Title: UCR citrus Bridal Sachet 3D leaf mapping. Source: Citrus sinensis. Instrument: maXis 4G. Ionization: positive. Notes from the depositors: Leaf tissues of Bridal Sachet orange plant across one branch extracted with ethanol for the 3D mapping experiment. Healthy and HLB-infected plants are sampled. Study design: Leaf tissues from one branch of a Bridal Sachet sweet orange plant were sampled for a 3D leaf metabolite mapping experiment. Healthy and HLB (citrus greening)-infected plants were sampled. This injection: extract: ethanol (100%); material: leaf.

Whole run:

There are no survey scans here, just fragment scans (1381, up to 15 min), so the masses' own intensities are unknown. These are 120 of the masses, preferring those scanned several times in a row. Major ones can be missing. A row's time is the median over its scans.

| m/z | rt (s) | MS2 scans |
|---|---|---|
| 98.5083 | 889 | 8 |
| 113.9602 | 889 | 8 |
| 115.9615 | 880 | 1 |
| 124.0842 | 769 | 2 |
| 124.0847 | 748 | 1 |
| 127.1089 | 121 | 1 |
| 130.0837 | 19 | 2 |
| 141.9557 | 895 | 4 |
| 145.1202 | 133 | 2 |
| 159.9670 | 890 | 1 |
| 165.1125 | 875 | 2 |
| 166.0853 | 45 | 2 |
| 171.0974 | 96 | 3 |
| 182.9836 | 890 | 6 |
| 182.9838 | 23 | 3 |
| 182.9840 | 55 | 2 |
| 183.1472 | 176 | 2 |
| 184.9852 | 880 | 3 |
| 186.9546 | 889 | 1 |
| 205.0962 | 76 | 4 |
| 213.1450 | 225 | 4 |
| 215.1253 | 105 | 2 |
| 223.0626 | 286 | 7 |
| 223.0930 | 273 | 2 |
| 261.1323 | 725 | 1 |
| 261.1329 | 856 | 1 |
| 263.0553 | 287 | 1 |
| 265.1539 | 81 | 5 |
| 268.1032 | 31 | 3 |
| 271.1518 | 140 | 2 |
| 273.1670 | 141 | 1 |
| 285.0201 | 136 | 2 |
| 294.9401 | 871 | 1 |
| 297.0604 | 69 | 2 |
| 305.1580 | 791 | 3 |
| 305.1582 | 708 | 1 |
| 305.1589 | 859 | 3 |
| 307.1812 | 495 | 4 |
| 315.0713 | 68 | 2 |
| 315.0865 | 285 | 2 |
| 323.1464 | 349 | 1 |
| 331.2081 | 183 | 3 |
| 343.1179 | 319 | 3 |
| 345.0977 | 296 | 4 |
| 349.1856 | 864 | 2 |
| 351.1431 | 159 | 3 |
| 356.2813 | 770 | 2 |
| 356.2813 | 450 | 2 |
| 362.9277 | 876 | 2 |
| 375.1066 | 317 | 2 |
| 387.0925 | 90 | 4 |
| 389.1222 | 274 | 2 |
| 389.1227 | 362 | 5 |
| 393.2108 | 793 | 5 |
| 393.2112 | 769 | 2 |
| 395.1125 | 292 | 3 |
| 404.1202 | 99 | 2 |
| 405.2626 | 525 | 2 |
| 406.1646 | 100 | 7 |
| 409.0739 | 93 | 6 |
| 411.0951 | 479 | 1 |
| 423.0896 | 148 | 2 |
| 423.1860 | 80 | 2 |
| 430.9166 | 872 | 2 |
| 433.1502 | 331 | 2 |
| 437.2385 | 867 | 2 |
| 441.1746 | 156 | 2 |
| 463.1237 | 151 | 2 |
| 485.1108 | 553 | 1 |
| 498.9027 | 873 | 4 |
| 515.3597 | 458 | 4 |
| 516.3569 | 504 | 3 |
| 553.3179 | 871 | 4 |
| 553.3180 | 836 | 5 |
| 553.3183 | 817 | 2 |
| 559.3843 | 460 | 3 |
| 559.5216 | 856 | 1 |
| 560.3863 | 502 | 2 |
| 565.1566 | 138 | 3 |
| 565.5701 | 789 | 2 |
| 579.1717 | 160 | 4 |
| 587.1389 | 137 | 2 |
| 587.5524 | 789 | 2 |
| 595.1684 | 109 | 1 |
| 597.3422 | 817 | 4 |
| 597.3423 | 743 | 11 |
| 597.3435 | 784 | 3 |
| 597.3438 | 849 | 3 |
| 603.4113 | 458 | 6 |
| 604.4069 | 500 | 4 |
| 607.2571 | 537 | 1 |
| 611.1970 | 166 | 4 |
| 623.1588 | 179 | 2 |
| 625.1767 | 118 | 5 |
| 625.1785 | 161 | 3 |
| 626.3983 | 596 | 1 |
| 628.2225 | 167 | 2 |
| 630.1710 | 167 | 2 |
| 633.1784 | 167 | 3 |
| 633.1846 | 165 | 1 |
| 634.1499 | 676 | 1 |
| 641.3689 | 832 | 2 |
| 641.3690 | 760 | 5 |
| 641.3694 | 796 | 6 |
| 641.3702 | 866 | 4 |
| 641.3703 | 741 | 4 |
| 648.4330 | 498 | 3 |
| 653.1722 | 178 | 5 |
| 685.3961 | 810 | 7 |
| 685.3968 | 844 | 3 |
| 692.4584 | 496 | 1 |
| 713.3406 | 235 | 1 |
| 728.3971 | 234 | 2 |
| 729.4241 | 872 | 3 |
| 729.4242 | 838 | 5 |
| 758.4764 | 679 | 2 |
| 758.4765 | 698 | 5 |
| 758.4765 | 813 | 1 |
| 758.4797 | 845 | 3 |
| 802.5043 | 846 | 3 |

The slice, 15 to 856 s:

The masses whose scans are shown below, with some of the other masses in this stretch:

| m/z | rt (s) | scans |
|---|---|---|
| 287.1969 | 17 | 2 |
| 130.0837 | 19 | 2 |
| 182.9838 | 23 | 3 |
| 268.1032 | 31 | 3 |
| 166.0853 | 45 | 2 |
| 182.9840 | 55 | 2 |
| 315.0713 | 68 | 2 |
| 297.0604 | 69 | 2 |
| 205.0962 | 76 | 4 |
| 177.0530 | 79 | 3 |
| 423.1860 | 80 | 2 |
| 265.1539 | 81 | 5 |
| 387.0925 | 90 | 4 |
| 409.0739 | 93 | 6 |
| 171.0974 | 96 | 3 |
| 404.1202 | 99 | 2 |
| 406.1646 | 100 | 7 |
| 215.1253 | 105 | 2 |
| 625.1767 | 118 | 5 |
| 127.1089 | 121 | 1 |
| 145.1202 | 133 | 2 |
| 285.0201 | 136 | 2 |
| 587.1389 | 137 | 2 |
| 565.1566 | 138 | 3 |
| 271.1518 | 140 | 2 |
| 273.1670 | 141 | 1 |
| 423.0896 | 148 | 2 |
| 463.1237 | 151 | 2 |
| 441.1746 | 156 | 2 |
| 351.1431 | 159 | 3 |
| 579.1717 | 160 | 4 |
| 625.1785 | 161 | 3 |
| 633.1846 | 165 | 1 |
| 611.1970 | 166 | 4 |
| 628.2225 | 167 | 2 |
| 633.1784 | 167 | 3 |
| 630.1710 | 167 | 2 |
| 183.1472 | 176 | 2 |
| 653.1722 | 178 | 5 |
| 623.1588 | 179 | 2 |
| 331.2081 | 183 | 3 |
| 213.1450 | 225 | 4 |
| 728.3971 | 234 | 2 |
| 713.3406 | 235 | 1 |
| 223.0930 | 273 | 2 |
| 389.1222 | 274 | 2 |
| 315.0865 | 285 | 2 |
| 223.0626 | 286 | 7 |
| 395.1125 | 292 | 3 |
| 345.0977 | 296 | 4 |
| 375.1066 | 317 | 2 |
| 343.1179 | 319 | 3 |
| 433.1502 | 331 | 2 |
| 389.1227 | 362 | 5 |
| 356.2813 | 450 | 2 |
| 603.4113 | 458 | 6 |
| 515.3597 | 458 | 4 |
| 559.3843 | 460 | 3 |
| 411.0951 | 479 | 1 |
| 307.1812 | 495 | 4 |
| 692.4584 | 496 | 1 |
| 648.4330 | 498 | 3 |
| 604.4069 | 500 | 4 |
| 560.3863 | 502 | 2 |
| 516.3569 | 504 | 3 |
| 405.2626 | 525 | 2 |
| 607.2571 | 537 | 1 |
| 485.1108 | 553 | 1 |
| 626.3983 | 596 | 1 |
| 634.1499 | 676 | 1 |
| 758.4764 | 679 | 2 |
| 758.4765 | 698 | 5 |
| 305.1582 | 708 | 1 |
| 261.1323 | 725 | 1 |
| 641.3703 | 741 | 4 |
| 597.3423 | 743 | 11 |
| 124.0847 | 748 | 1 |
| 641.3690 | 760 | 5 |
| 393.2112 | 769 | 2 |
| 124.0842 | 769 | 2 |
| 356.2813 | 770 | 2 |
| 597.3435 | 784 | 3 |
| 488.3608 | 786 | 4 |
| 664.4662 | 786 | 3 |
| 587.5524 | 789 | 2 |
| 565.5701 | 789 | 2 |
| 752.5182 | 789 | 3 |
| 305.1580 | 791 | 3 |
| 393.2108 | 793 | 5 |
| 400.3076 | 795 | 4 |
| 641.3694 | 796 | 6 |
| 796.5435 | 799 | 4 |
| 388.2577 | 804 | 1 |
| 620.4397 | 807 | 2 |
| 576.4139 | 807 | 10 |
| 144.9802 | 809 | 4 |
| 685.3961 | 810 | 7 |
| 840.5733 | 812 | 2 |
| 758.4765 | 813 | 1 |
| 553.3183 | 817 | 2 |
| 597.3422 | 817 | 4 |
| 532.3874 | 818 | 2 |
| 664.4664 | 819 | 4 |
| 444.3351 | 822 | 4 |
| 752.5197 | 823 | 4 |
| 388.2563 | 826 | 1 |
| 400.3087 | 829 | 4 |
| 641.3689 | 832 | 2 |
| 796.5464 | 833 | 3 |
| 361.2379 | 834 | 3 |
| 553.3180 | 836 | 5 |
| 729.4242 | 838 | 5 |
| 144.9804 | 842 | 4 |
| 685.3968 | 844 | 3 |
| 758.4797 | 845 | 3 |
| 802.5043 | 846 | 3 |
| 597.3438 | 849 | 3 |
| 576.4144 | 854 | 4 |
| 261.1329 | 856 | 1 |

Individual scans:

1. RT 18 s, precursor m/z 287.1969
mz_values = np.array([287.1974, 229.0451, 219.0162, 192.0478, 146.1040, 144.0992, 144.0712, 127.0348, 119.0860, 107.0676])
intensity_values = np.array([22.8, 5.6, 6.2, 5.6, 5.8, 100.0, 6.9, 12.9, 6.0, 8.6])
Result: Ion formula probably C14H27N2O4+. A better scan would help confirm this. Some main peaks are unassigned, so the spectrum may be mixed.

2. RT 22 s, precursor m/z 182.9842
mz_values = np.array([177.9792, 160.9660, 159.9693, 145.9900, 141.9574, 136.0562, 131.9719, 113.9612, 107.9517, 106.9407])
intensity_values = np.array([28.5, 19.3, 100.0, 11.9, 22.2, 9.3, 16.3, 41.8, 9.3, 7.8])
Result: Reads as inorganic or metal-containing ion. (p = 0.80)

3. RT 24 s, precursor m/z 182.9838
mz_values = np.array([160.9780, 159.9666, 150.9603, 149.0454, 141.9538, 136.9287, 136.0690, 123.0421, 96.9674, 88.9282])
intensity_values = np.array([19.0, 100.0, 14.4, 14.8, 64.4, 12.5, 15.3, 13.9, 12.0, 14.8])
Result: Reads as inorganic or metal-containing ion. A better scan would help confirm this. (p = 0.78)

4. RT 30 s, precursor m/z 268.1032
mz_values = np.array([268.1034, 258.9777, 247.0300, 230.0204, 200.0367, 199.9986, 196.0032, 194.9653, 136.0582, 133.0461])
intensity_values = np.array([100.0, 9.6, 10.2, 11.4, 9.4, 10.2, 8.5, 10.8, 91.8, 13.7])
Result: Tentatively Adenosine, Nc1ncnc2c1ncn2C1OC(CO)C(O)C1O or a related isomer (C10H13N5O4, [M+H]+). A better scan would help confirm this. (p = 0.52).
Candidates for C10H13N5O4 [M+H]+, with the chance of each:
Adenosine, Nc1ncnc2c1ncn2C1OC(CO)C(O)C1O: 18%
2-(6-aminopurin-9-yl)-2-(hydroxymethyl)oxolane-3,4-diol, Nc1ncnc2c1ncn2C1(CO)OCC(O)C1O: 3%
2-(hydroxymethyl)-5-(2-imino-1H-purin-9-yl)oxolane-3,4-diol, N=c1nc2c(c[nH]1)ncn2C1OC(CO)C(O)C1O: 3%
none of these: 76%

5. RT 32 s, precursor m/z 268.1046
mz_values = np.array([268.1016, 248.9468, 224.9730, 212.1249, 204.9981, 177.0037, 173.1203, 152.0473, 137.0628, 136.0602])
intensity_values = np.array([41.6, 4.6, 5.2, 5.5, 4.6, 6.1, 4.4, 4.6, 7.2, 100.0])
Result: Tentatively Adenosine, Nc1ncnc2c1ncn2C1OC(CO)C(O)C1O or a related isomer (C10H13N5O4, [M+H]+). A better scan would help confirm this. (p = 0.61).
Candidates for C10H13N5O4 [M+H]+, with the chance of each:
Adenosine, Nc1ncnc2c1ncn2C1OC(CO)C(O)C1O: 30%
4-(6-aminopurin-9-yl)-2-(hydroxymethyl)oxolane-3,4-diol, Nc1ncnc2c1ncn2C1(O)COC(CO)C1O: 3%
none of these: 67%

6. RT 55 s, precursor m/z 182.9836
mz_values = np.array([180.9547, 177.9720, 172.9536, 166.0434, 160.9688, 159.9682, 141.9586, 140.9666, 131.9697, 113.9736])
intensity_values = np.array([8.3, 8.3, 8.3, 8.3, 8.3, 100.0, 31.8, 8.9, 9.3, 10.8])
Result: Reads as inorganic or metal-containing ion. A better scan would help confirm this. (p = 0.78)

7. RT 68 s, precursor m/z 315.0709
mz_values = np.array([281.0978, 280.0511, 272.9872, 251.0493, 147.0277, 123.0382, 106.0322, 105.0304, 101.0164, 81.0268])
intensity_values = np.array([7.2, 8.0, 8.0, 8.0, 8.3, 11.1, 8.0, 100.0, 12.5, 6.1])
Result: Composition C13H15O9+; not identified further. This ion alone may not settle the call. Some main peaks are unassigned, so the spectrum may be mixed.

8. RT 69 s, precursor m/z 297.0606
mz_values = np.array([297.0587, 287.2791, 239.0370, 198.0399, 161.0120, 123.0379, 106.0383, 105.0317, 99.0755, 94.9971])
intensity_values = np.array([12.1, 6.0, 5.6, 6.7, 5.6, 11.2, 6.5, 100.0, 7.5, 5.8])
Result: C13H13O8+; most likely C13H12O8 as [M+H]+. No structure assigned. A better scan would help confirm this. (p = 0.72).
Peak formulas, by exact mass:
m/z 297.0587 C13H13O8+ (precursor)
m/z 105.0317 C7H5O+
Candidates for C13H12O8 [M+H]+, with the chance of each:
2-(2-benzoyloxy-2-oxoethyl)-2-hydroxybutanedioic acid, O=C(O)CC(O)(CC(=O)OC(=O)c1ccccc1)C(=O)O: 8%
2-benzoyloxypropane-1,2,3-tricarboxylic acid, O=C(O)CC(CC(=O)O)(OC(=O)c1ccccc1)C(=O)O: 5%
none of these: 87%

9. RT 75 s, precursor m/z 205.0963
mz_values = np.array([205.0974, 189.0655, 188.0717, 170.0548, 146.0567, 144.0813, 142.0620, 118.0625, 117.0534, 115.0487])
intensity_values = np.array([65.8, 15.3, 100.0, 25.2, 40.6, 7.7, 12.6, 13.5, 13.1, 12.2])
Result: [M+H]+ of C11H12N2O2, probably Tryptophan, NC(Cc1c[nH]c2ccccc12)C(=O)O. (p = 0.84). Likely class: Indoles and derivatives. A better scan would help confirm this.
Peak formulas, by exact mass:
m/z 205.0974 C11H13N2O2+ (precursor)
m/z 189.0655 C10H9N2O2+ (CH4 lost)
m/z 188.0717 C11H10NO2+ (NH3 lost)
m/z 144.0813 C10H10N+ (CH3NO2 lost)
m/z 115.0487 C4H7N2O2+ (C7H6 lost)
Candidates for C11H12N2O2 [M+H]+, with the chance of each:
Tryptophan, NC(Cc1c[nH]c2ccccc12)C(=O)O: 84%
none of these: 16%

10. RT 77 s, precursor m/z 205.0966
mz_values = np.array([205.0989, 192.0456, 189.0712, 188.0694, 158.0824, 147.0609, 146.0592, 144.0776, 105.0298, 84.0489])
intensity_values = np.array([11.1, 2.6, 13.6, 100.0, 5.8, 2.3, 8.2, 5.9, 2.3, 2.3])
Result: [M+H]+ of C11H12N2O2, probably Tryptophan, NC(Cc1c[nH]c2ccccc12)C(=O)O. (p = 0.74). Likely class: Indoles and derivatives.
Peak formulas, by exact mass:
m/z 188.0694 C11H10NO2+ (NH3 lost)
m/z 146.0592 C9H8NO+ (C2H5NO lost)
Candidates for C11H12N2O2 [M+H]+, with the chance of each:
Tryptophan, NC(Cc1c[nH]c2ccccc12)C(=O)O: 74%
none of these: 26%

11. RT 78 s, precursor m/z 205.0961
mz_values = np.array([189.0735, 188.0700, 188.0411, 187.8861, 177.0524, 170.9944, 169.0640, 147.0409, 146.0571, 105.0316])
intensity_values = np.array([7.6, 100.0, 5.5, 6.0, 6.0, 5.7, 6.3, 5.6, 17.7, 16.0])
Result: C11H13N2O2+; most likely C11H12N2O2 as [M+H]+. No structure assigned. A better scan would help confirm this. (p = 0.88).
Peak formulas, by exact mass:
m/z 188.0700 C11H10NO2+ (NH3 lost)
m/z 105.0316 C7H5O+
Candidates for C11H12N2O2 [M+H]+, with the chance of each:
Tryptophan, NC(Cc1c[nH]c2ccccc12)C(=O)O: 23%
2-(1H-indol-3-ylmethylamino)acetic acid, O=C(O)CNCc1c[nH]c2ccccc12: 9%
none of these: 68%

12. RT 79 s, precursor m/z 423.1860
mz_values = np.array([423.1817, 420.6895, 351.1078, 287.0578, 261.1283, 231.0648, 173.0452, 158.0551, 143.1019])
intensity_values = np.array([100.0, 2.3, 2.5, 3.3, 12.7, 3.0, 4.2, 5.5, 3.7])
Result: C16H32NaO11+; most likely C16H32O11 as [M+Na]+. No structure assigned. (p = 0.84). Likely class: Organooxygen compounds. This ion alone may not settle the call.
Peak formulas, by exact mass:
m/z 423.1817 C16H32NaO11+ (precursor)
m/z 287.0578 C8H15O11+
m/z 261.1283 C10H22NaO6+
m/z 231.0648 C13H11O4+
m/z 173.0452 C7H9O5+

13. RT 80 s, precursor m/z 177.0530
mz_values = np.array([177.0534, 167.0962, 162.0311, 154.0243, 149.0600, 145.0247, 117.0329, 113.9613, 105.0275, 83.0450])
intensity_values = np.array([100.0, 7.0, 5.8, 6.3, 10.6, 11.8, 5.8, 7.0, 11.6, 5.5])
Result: Composition C10H9O3+; not identified further. A better scan would help confirm this.

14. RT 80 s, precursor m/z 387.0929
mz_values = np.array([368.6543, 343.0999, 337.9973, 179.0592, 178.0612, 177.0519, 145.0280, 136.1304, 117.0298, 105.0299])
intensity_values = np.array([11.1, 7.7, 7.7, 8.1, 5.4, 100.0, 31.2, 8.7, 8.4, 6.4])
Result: Composition C16H19O11+; not identified further. A better scan would help confirm this. Some main peaks are unassigned, so the spectrum may be mixed.

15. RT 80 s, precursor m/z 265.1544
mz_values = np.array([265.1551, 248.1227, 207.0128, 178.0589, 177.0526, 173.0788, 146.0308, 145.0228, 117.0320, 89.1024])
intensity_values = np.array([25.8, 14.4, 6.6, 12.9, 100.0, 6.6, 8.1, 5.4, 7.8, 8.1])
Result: [M+H]+ of C14H20N2O3; best candidate, uncertain: Feruloylputrescine, COc1cc(C=CC(=O)NCCCCN)ccc1O. (p = 0.59). Likely class: Cinnamic acids and derivatives. A better scan would help confirm this.
Peak formulas, by exact mass:
m/z 265.1551 C14H21N2O3+ (precursor)
m/z 177.0526 C10H9O3+ (C4H12N2 lost)
m/z 117.0320 C8H5O+
Candidates for C14H20N2O3 [M+H]+, with the chance of each:
Feruloylputrescine, COc1cc(C=CC(=O)NCCCCN)ccc1O: 59%
none of these: 41%

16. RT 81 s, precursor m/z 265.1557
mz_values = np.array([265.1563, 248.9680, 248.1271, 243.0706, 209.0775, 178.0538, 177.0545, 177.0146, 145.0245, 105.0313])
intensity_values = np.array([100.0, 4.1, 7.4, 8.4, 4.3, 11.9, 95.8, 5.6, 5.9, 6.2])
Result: C14H21N2O3+; most likely C14H20N2O3 as [M+H]+. No structure assigned. (p = 0.83).
Peak formulas, by exact mass:
m/z 265.1563 C14H21N2O3+ (precursor)
m/z 248.1271 C14H18NO3+ (NH3 lost)
m/z 177.0545 C10H9O3+ (C4H12N2 lost)
Candidates for C14H20N2O3 [M+H]+, with the chance of each:
Feruloylputrescine, COc1cc(C=CC(=O)NCCCCN)ccc1O: 43%
COc1ccc(C=CC(=O)NCCCCN)cc1O: 8%
none of these: 49%

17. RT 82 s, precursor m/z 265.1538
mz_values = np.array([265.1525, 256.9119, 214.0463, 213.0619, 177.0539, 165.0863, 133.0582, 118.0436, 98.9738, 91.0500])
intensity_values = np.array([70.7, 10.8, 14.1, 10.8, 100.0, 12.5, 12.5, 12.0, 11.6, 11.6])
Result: Tentatively Feruloylputrescine, COc1cc(C=CC(=O)NCCCCN)ccc1O or a related isomer (C14H20N2O3, [M+H]+). A better scan would help confirm this. (p = 0.54).
Peak formulas, by exact mass:
m/z 265.1525 C14H21N2O3+ (precursor)
m/z 177.0539 C10H9O3+ (C4H12N2 lost)
m/z 91.0500 C2H7N2O2+
Candidates for C14H20N2O3 [M+H]+, with the chance of each:
Feruloylputrescine, COc1cc(C=CC(=O)NCCCCN)ccc1O: 34%
COc1ccc(C=CC(=O)NCCCCN)cc1O: 5%
none of these: 61%

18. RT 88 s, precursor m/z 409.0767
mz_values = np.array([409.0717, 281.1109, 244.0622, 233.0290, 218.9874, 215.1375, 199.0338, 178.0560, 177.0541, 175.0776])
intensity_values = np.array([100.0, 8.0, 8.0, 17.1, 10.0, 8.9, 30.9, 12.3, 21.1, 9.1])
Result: Composition C16H18NaO11+; not identified further. A better scan would help confirm this.

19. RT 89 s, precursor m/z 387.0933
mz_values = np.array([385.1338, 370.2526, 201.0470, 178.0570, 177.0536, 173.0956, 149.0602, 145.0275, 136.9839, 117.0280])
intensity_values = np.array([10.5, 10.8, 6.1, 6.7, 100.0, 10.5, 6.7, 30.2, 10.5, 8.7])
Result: C16H19O11+; most likely C16H18O11 as [M+H]+. No structure assigned. A better scan would help confirm this. (p = 0.92).
Peak formulas, by exact mass:
m/z 177.0536 C10H9O3+
m/z 173.0956 C12H13O+
m/z 149.0602 C9H9O2+
m/z 145.0275 C9H5O2+
Candidates for C16H18O11 [M+H]+, with the chance of each:
O-Feruloylgalactaric acid, COc1cc(C=CC(=O)OC(C(=O)O)C(O)C(O)C(O)C(=O)O)ccc1O: 26%
none of these: 74%

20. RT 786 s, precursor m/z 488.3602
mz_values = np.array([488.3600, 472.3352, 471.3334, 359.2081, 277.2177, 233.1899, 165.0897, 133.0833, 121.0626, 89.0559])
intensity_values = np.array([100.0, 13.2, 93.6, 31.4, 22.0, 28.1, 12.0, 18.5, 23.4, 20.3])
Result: [M+NH4]+ of C26H46O7, probably CC(C)(C)CC(C)(C)c1ccc(OCCOCCOCCOCCOCCOCCO)cc1. (p = 0.76). Likely class: Benzene and substituted derivatives.
Peak formulas, by exact mass:
m/z 488.3600 C26H50NO7+ (precursor)
m/z 471.3334 C26H47O7+ (NH3 lost)
m/z 359.2081 C18H31O7+
m/z 165.0897 C10H13O2+
Candidates for C26H46O7 [M+NH4]+, with the chance of each:
CC(C)(C)CC(C)(C)c1ccc(OCCOCCOCCOCCOCCOCCO)cc1: 76%
none of these: 24%

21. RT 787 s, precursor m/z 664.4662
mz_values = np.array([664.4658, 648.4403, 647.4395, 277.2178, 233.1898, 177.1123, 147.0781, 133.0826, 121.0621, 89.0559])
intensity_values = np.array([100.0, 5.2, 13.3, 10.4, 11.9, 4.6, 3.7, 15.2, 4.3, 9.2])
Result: Composition C34H66NO11+; not identified further. (p = 0.99). Likely class: Benzene and substituted derivatives.
Peak formulas, by exact mass:
m/z 664.4658 C34H66NO11+ (precursor)
m/z 647.4395 C34H63O11+ (NH3 lost)
m/z 277.2178 C18H29O2+
m/z 177.1123 C8H17O4+

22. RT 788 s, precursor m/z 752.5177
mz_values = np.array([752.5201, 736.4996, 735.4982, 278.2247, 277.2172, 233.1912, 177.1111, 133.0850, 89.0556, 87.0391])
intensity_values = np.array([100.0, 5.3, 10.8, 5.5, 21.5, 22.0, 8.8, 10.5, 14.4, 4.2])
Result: C38H74NO13+; most likely C38H70O13 as [M+NH4]+. No structure assigned. A better scan would help confirm this. (p = 0.90).
Peak formulas, by exact mass:
m/z 752.5201 C38H74NO13+ (precursor)
m/z 277.2172 C18H29O2+
m/z 177.1111 C8H17O4+
m/z 133.0850 C6H13O3+

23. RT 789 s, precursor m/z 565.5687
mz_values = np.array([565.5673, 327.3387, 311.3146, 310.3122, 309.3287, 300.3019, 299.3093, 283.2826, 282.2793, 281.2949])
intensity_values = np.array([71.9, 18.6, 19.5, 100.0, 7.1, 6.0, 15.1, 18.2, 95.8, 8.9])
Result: [M+H]+ of C36H72N2O2; probably N-[2-(hexadecanoylamino)ethyl]octadecanamide, CCCCCCCCCCCCCCCCCC(=O)NCCNC(=O)CCCCCCCCCCCCCCC or a near isomer. (p = 0.71).
Peak formulas, by exact mass:
m/z 565.5673 C36H73N2O2+ (precursor)
m/z 327.3387 C20H43N2O+
m/z 310.3122 C20H40NO+
m/z 282.2793 C18H36NO+
m/z 281.2949 C18H37N2+

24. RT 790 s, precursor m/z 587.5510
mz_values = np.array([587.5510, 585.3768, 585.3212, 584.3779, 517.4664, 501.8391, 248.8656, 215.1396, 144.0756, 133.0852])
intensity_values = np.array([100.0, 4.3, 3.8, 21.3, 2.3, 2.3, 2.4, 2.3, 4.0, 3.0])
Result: Elutes with scan 23, and the two masses fit one molecule, C36H72N2O2, as [M+H]+ there and [M+Na]+ here. That would make the ion C36H72N2NaO2+.

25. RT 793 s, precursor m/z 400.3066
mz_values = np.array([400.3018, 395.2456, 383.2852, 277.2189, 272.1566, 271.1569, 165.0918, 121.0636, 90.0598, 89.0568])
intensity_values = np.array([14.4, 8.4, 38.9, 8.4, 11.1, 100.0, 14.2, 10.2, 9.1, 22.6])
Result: Ion formula probably C22H42NO5+. Some main peaks are unassigned, so the spectrum may be mixed.

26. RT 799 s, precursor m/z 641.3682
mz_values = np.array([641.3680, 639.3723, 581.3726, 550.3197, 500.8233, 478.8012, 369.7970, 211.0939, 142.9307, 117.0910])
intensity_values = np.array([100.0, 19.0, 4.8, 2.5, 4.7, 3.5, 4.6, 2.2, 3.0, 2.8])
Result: Composition C32H58KO10+; not identified further. This ion alone may not settle the call.

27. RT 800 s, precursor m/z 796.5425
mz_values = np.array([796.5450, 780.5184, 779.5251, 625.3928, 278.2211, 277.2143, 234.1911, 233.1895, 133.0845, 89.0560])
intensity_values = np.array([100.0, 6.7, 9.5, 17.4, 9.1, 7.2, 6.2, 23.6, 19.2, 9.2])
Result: Composition C40H78NO14+; not identified further. A better scan would help confirm this. (p = 0.95).
Peak formulas, by exact mass:
m/z 796.5450 C40H78NO14+ (precursor)
m/z 277.2143 C18H29O2+
m/z 133.0845 C6H13O3+

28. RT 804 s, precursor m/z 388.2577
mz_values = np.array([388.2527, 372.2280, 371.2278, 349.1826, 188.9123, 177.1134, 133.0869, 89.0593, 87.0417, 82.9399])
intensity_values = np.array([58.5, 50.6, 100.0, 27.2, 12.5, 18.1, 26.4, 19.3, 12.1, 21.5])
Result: [M+NH4]+ of C16H34O9, probably Octaethylene glycol, OCCOCCOCCOCCOCCOCCOCCOCCO. A better scan would help confirm this. (p = 0.80).
Peak formulas, by exact mass:
m/z 388.2527 C16H38NO9+ (precursor)
m/z 371.2278 C16H35O9+ (NH3 lost)
m/z 133.0869 C6H13O3+
m/z 89.0593 C4H9O2+
Candidates for C16H34O9 [M+NH4]+, with the chance of each:
Octaethylene glycol, OCCOCCOCCOCCOCCOCCOCCOCCO: 80%
none of these: 20%

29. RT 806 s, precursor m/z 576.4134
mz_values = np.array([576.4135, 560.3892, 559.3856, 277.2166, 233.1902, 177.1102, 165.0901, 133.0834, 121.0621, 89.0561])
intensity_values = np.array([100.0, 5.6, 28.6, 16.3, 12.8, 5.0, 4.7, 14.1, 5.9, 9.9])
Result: [M+NH4]+ of C30H54O9, probably Anapoe-X-114, CC(C)(C)CC(C)(C)c1ccc(OCCOCCOCCOCCOCCOCCOCCOCCO)cc1. (p = 0.74). Likely class: Benzene and substituted derivatives.
Peak formulas, by exact mass:
m/z 576.4135 C30H58NO9+ (precursor)
m/z 559.3856 C30H55O9+ (NH3 lost)
m/z 277.2166 C18H29O2+
m/z 177.1102 C8H17O4+
m/z 165.0901 C10H13O2+
Candidates for C30H54O9 [M+NH4]+, with the chance of each:
Anapoe-X-114, CC(C)(C)CC(C)(C)c1ccc(OCCOCCOCCOCCOCCOCCOCCOCCO)cc1: 74%
CCCCCCCCc1ccc(OCCOCCOCCOCCOCCOCCOCCOCCO)cc1: 4%
none of these: 22%

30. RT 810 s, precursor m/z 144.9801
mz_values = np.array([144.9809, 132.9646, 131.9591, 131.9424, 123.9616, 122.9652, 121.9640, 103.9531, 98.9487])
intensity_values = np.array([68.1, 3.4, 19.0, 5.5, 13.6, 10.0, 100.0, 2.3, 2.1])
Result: Reads as inorganic or metal-containing ion. (p = 0.80)

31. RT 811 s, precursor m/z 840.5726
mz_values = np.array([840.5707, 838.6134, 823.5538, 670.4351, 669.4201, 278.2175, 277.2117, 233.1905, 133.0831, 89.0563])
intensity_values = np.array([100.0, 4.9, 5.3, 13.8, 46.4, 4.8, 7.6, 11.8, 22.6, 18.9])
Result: Composition C42H82NO15+; not identified further. A better scan would help confirm this.

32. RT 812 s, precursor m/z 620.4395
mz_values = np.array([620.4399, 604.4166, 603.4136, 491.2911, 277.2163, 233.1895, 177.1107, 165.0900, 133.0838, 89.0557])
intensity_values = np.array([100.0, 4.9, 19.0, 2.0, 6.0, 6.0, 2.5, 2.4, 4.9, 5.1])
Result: [M+NH4]+ of C32H58O10; best candidate, uncertain: Igepal CA, CC(C)(C)CC(C)(C)c1ccc(OCCOCCOCCOCCOCCOCCOCCOCCOCCO)cc1. (p = 0.60).
Peak formulas, by exact mass:
m/z 620.4399 C32H62NO10+ (precursor)
m/z 603.4136 C32H59O10+ (NH3 lost)
m/z 277.2163 C18H29O2+
m/z 177.1107 C8H17O4+
m/z 165.0900 C10H13O2+
Candidates for C32H58O10 [M+NH4]+, with the chance of each:
Igepal CA, CC(C)(C)CC(C)(C)c1ccc(OCCOCCOCCOCCOCCOCCOCCOCCOCCO)cc1: 60%
CCCCCCCCc1ccc(OCCOCCOCCOCCOCCOCCOCCOCCOCCO)cc1: 13%
none of these: 27%

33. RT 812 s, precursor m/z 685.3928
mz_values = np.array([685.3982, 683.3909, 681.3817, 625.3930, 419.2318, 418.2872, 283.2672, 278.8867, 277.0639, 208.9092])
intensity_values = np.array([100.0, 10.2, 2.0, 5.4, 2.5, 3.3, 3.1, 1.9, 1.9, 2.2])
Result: Reads as siloxane background ion. A better scan would help confirm this. (p = 0.93)

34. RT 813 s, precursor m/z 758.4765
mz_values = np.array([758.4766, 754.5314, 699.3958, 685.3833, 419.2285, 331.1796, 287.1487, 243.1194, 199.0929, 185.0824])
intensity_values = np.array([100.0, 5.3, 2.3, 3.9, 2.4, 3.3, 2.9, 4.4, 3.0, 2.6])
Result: Composition C32H72NO18+; not identified further. This ion alone may not settle the call.

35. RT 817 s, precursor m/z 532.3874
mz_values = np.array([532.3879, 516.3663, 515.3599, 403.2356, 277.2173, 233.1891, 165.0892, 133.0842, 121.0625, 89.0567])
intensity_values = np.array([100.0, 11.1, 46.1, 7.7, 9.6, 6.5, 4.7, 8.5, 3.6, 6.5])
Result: [M+NH4]+ of C28H50O8, probably CC(C)(C)CC(C)(C)c1ccc(OCCOCCOCCOCCOCCOCCOCCO)cc1. (p = 0.76). Likely class: Benzene and substituted derivatives.
Peak formulas, by exact mass:
m/z 532.3879 C28H54NO8+ (precursor)
m/z 515.3599 C28H51O8+ (NH3 lost)
m/z 277.2173 C18H29O2+
m/z 165.0892 C10H13O2+
Candidates for C28H50O8 [M+NH4]+, with the chance of each:
CC(C)(C)CC(C)(C)c1ccc(OCCOCCOCCOCCOCCOCCOCCO)cc1: 76%
CCCCCC(C)(C)c1ccc(OCCOCCOCCOCCOCCOCCOCCO)cc1: 4%
none of these: 20%

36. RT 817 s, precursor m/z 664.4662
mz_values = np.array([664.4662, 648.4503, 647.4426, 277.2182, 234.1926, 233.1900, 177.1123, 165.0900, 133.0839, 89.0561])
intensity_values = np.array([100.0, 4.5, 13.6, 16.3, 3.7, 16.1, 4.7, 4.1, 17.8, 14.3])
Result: Composition C34H66NO11+; not identified further. A better scan would help confirm this.

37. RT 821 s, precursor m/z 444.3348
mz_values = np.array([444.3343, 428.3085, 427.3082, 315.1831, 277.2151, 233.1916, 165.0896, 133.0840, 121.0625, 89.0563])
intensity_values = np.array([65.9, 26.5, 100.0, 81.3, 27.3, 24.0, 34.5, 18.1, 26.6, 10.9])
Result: Composition C24H46NO6+; not identified further. A better scan would help confirm this.

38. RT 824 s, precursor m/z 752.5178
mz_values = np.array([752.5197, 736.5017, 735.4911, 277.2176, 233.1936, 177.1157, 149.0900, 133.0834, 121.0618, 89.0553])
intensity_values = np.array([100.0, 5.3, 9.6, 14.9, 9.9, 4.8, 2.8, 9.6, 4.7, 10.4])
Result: Composition C38H74NO13+; not identified further. A better scan would help confirm this.

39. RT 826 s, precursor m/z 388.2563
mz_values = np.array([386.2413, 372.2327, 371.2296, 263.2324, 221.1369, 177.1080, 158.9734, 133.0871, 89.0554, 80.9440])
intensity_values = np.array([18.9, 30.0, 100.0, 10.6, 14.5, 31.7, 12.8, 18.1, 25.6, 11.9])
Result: Composition C16H38NO9+; not identified further. A better scan would help confirm this.

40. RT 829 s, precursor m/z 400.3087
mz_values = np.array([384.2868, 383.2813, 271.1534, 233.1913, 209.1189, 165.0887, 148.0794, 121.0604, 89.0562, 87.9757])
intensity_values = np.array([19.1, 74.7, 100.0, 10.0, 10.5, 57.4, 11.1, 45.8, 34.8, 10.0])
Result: Composition C22H42NO5+; not identified further. A better scan would help confirm this.

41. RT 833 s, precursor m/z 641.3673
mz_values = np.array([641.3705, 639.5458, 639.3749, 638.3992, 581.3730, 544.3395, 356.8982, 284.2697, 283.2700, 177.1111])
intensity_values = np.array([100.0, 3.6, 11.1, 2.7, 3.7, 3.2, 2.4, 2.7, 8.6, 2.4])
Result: Composition C32H58KO10+; not identified further. This ion alone may not settle the call.

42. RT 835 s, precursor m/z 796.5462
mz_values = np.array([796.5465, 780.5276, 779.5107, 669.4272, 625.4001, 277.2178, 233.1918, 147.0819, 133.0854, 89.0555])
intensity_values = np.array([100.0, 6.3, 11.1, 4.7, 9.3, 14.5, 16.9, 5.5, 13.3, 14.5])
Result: Ion formula probably C40H78NO14+. A better scan would help confirm this. (p = 0.73).
Peak formulas, by exact mass:
m/z 796.5465 C40H78NO14+ (precursor)
m/z 779.5107 C40H75O14+ (NH3 lost)
m/z 277.2178 C18H29O2+
m/z 133.0854 C6H13O3+

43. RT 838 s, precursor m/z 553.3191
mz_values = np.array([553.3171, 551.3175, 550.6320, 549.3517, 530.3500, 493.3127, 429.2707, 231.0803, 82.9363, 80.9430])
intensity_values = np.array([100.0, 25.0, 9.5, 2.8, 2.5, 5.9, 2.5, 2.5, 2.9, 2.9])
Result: Ion formula probably C28H50KO8+. This ion alone may not settle the call.

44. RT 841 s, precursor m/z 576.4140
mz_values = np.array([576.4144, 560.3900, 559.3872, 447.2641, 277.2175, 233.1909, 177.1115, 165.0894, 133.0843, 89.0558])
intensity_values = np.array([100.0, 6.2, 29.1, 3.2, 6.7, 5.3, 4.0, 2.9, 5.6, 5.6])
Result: [M+NH4]+ of C30H54O9, probably Anapoe-X-114, CC(C)(C)CC(C)(C)c1ccc(OCCOCCOCCOCCOCCOCCOCCOCCO)cc1. (p = 0.75). Likely class: Benzene and substituted derivatives.
Peak formulas, by exact mass:
m/z 576.4144 C30H58NO9+ (precursor)
m/z 559.3872 C30H55O9+ (NH3 lost)
m/z 277.2175 C18H29O2+
m/z 177.1115 C8H17O4+
m/z 165.0894 C10H13O2+
m/z 133.0843 C6H13O3+
Candidates for C30H54O9 [M+NH4]+, with the chance of each:
Anapoe-X-114, CC(C)(C)CC(C)(C)c1ccc(OCCOCCOCCOCCOCCOCCOCCOCCO)cc1: 75%
CCCCCCCCc1ccc(OCCOCCOCCOCCOCCOCCOCCOCCO)cc1: 4%
none of these: 21%

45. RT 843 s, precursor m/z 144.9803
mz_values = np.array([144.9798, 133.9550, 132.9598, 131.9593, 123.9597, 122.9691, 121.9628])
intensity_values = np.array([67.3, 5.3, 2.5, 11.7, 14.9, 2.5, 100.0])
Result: Reads as inorganic or metal-containing ion. A better scan would help confirm this. (p = 0.73)

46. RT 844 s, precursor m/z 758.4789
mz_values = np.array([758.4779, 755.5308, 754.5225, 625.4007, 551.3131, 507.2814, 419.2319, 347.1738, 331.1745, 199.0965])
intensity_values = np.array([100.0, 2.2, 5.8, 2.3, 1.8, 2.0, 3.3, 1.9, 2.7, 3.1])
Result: Ion formula probably C32H72NO18+. This ion alone may not settle the call.

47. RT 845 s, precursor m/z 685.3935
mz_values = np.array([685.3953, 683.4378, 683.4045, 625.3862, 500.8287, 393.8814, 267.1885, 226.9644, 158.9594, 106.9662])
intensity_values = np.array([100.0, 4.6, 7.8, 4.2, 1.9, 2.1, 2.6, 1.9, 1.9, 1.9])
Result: Composition C34H62KO11+; not identified further. This ion alone may not settle the call.

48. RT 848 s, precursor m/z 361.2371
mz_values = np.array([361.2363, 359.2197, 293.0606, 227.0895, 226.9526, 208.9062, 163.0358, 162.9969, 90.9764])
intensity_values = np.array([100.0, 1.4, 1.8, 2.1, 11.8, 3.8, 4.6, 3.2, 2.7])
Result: Ion formula probably C20H34NaO4+. This ion alone may not settle the call.

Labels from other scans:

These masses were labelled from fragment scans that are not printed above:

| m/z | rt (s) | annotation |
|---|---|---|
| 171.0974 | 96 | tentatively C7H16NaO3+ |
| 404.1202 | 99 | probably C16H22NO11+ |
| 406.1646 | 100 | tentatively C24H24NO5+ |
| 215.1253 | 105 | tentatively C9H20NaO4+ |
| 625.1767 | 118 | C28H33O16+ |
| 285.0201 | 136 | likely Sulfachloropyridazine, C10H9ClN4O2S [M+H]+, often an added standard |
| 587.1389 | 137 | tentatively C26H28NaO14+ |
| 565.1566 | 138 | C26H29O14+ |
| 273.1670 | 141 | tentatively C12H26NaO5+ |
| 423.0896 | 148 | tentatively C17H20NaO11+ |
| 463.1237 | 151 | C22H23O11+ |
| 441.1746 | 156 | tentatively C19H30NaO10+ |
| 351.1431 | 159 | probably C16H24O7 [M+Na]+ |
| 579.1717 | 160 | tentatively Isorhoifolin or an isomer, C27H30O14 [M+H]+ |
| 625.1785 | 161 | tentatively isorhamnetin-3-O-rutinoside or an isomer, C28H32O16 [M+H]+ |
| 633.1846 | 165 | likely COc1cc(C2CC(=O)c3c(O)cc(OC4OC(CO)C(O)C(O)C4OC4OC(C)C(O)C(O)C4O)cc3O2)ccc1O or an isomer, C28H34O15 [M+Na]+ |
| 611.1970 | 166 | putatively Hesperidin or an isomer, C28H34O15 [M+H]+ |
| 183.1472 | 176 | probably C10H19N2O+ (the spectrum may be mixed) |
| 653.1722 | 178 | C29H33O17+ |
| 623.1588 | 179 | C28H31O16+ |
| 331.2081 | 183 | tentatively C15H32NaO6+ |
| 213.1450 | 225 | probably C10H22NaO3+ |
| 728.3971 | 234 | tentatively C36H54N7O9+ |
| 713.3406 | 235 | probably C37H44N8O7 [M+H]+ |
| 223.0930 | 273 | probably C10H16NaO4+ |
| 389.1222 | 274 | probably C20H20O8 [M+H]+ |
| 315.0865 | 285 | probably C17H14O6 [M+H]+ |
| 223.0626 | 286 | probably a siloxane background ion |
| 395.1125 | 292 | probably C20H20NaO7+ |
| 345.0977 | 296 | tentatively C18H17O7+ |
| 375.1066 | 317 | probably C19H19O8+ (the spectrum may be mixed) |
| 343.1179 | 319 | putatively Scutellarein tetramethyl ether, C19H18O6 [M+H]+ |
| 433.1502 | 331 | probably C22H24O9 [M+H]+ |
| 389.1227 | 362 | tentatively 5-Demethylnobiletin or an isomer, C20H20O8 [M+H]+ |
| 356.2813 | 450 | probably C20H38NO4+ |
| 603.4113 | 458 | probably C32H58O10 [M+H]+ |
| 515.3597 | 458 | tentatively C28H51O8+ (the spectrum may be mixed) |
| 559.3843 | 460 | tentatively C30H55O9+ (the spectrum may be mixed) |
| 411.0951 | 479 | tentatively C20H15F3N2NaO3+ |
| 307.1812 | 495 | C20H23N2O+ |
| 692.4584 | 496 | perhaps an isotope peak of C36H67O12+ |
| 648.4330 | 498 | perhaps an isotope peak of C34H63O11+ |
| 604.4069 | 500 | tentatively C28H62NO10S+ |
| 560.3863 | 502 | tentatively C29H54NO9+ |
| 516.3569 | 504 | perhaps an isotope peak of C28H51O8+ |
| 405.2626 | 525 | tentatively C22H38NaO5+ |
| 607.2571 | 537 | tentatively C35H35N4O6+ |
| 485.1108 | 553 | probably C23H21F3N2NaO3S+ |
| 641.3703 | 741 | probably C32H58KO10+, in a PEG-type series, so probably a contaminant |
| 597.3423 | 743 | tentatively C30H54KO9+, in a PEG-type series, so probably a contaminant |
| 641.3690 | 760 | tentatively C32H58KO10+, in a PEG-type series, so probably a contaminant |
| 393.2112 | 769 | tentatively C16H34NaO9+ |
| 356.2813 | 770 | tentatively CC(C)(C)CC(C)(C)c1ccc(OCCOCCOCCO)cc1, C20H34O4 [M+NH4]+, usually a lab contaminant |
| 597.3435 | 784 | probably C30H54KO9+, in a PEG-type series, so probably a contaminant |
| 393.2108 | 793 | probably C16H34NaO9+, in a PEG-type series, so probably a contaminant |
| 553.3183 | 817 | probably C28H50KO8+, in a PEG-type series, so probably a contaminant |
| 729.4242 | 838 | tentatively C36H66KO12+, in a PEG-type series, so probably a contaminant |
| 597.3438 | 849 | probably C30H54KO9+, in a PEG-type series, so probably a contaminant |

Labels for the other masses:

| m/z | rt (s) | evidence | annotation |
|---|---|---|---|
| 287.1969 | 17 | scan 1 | tentatively C14H27N2O4+ (the spectrum may be mixed) |
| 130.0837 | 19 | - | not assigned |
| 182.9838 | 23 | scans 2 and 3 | probably an inorganic or metal-containing ion |
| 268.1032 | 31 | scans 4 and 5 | tentatively Adenosine or an isomer, C10H13N5O4 [M+H]+ |
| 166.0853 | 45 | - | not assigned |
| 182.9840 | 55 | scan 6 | probably an inorganic or metal-containing ion |
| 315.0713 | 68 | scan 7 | probably C13H15O9+ (the spectrum may be mixed) |
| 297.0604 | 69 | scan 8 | probably C13H12O8 [M+H]+ |
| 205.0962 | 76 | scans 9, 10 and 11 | likely Tryptophan, C11H12N2O2 [M+H]+ |
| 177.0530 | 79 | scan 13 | probably C10H9O3+ |
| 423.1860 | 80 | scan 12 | probably C16H32O11 [M+Na]+ |
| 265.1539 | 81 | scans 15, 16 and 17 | tentatively Feruloylputrescine, C14H20N2O3 [M+H]+ |
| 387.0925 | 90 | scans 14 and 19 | probably C16H18O11 [M+H]+ |
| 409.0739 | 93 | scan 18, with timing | probably [M+Na]+ of the molecule that gives 387.0925 (C16H18O11) |
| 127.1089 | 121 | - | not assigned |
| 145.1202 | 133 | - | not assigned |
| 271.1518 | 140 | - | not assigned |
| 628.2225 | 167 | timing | probably [M+NH4]+ of the molecule that gives 611.1970 (putatively Hesperidin or an isomer) |
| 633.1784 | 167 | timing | probably [M+Na]+ of the molecule that gives 611.1970 (putatively Hesperidin or an isomer) |
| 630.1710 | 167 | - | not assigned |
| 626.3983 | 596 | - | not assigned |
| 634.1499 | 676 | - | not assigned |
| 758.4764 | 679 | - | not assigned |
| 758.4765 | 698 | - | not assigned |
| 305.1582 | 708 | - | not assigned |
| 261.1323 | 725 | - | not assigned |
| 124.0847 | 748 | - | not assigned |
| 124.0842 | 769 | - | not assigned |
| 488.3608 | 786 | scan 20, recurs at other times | likely CC(C)(C)CC(C)(C)c1ccc(OCCOCCOCCOCCOCCOCCO)cc1, C26H46O7 [M+NH4]+, usually a lab contaminant (perhaps background, or a peak's tail) |
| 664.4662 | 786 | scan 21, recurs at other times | C34H66NO11+ (perhaps background, or a peak's tail) |
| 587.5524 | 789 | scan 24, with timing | probably [M+Na]+ of the molecule that gives 565.5701 (likely N-[2-(hexadecanoylamino)ethyl]octadecanamide or an isomer), usually a lab contaminant |
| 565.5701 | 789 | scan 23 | likely N-[2-(hexadecanoylamino)ethyl]octadecanamide or an isomer, C36H72N2O2 [M+H]+, usually a lab contaminant |
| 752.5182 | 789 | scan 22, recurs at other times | probably C38H70O13 [M+NH4]+ (perhaps background, or a peak's tail) |
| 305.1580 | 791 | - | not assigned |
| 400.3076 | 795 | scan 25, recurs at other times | tentatively C22H42NO5+ (the spectrum may be mixed) (perhaps background, or a peak's tail) |
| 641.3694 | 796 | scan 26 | probably C32H58KO10+, in a PEG-type series, so probably a contaminant |
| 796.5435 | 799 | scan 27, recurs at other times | probably C40H78NO14+ (perhaps background, or a peak's tail) |
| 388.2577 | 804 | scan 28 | likely Octaethylene glycol, C16H34O9 [M+NH4]+, usually a lab contaminant |
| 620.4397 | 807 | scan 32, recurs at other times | tentatively Igepal CA, C32H58O10 [M+NH4]+, usually a lab contaminant (perhaps background, or a peak's tail) |
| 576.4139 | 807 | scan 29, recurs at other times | likely Anapoe-X-114, C30H54O9 [M+NH4]+, usually a lab contaminant (perhaps background, or a peak's tail) |
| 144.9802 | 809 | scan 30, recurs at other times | probably an inorganic or metal-containing ion (perhaps background, or a peak's tail) |
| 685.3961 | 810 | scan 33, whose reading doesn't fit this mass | probably an ethoxylated polymer, one of a series 44.026 Da apart in neutral mass |
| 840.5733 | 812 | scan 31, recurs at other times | probably C42H82NO15+ (perhaps background, or a peak's tail) |
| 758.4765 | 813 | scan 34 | probably C32H72NO18+ |
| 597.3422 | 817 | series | probably an ethoxylated polymer, one of a series 44.026 Da apart in neutral mass |
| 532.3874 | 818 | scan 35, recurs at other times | likely CC(C)(C)CC(C)(C)c1ccc(OCCOCCOCCOCCOCCOCCOCCO)cc1, C28H50O8 [M+NH4]+, usually a lab contaminant (perhaps background, or a peak's tail) |
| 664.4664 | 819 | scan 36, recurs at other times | probably C34H66NO11+ (perhaps background, or a peak's tail) |
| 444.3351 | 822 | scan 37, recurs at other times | probably C24H46NO6+ (perhaps background, or a peak's tail) |
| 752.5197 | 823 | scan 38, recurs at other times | probably C38H74NO13+ (perhaps background, or a peak's tail) |
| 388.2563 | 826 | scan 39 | probably C16H38NO9+ |
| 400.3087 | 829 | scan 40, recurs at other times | probably C22H42NO5+ (perhaps background, or a peak's tail) |
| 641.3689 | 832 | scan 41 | probably C32H58KO10+, in a PEG-type series, so probably a contaminant |
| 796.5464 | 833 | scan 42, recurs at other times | tentatively C40H78NO14+ (perhaps background, or a peak's tail) |
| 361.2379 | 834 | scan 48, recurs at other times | tentatively C20H34NaO4+ (perhaps background, or a peak's tail) |
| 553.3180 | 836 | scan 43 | tentatively C28H50KO8+, in a PEG-type series, so probably a contaminant |
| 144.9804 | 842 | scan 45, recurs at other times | probably an inorganic or metal-containing ion (perhaps background, or a peak's tail) |
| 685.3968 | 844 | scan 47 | probably C34H62KO11+, in a PEG-type series, so probably a contaminant |
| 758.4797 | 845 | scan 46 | tentatively C32H72NO18+ |
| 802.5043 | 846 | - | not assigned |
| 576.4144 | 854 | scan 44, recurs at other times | likely Anapoe-X-114, C30H54O9 [M+NH4]+, usually a lab contaminant (perhaps background, or a peak's tail) |
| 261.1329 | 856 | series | probably an ethoxylated polymer, one of a series 44.026 Da apart in neutral mass |

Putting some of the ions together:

- At 90 s, 2 masses probably come from one molecule, C16H18O11: 387.0925 [M+H]+ and 409.0739 [M+Na]+.
- At 166 s, 3 masses probably come from one molecule, putatively Hesperidin or an isomer (C28H34O15): 611.1970 [M+H]+, 633.1784 [M+Na]+ and 628.2225 [M+NH4]+.
- At 789 s, 2 masses probably come from one molecule, likely N-[2-(hexadecanoylamino)ethyl]octadecanamide or an isomer (C36H72N2O2), usually a lab contaminant: 565.5701 [M+H]+ and 587.5524 [M+Na]+.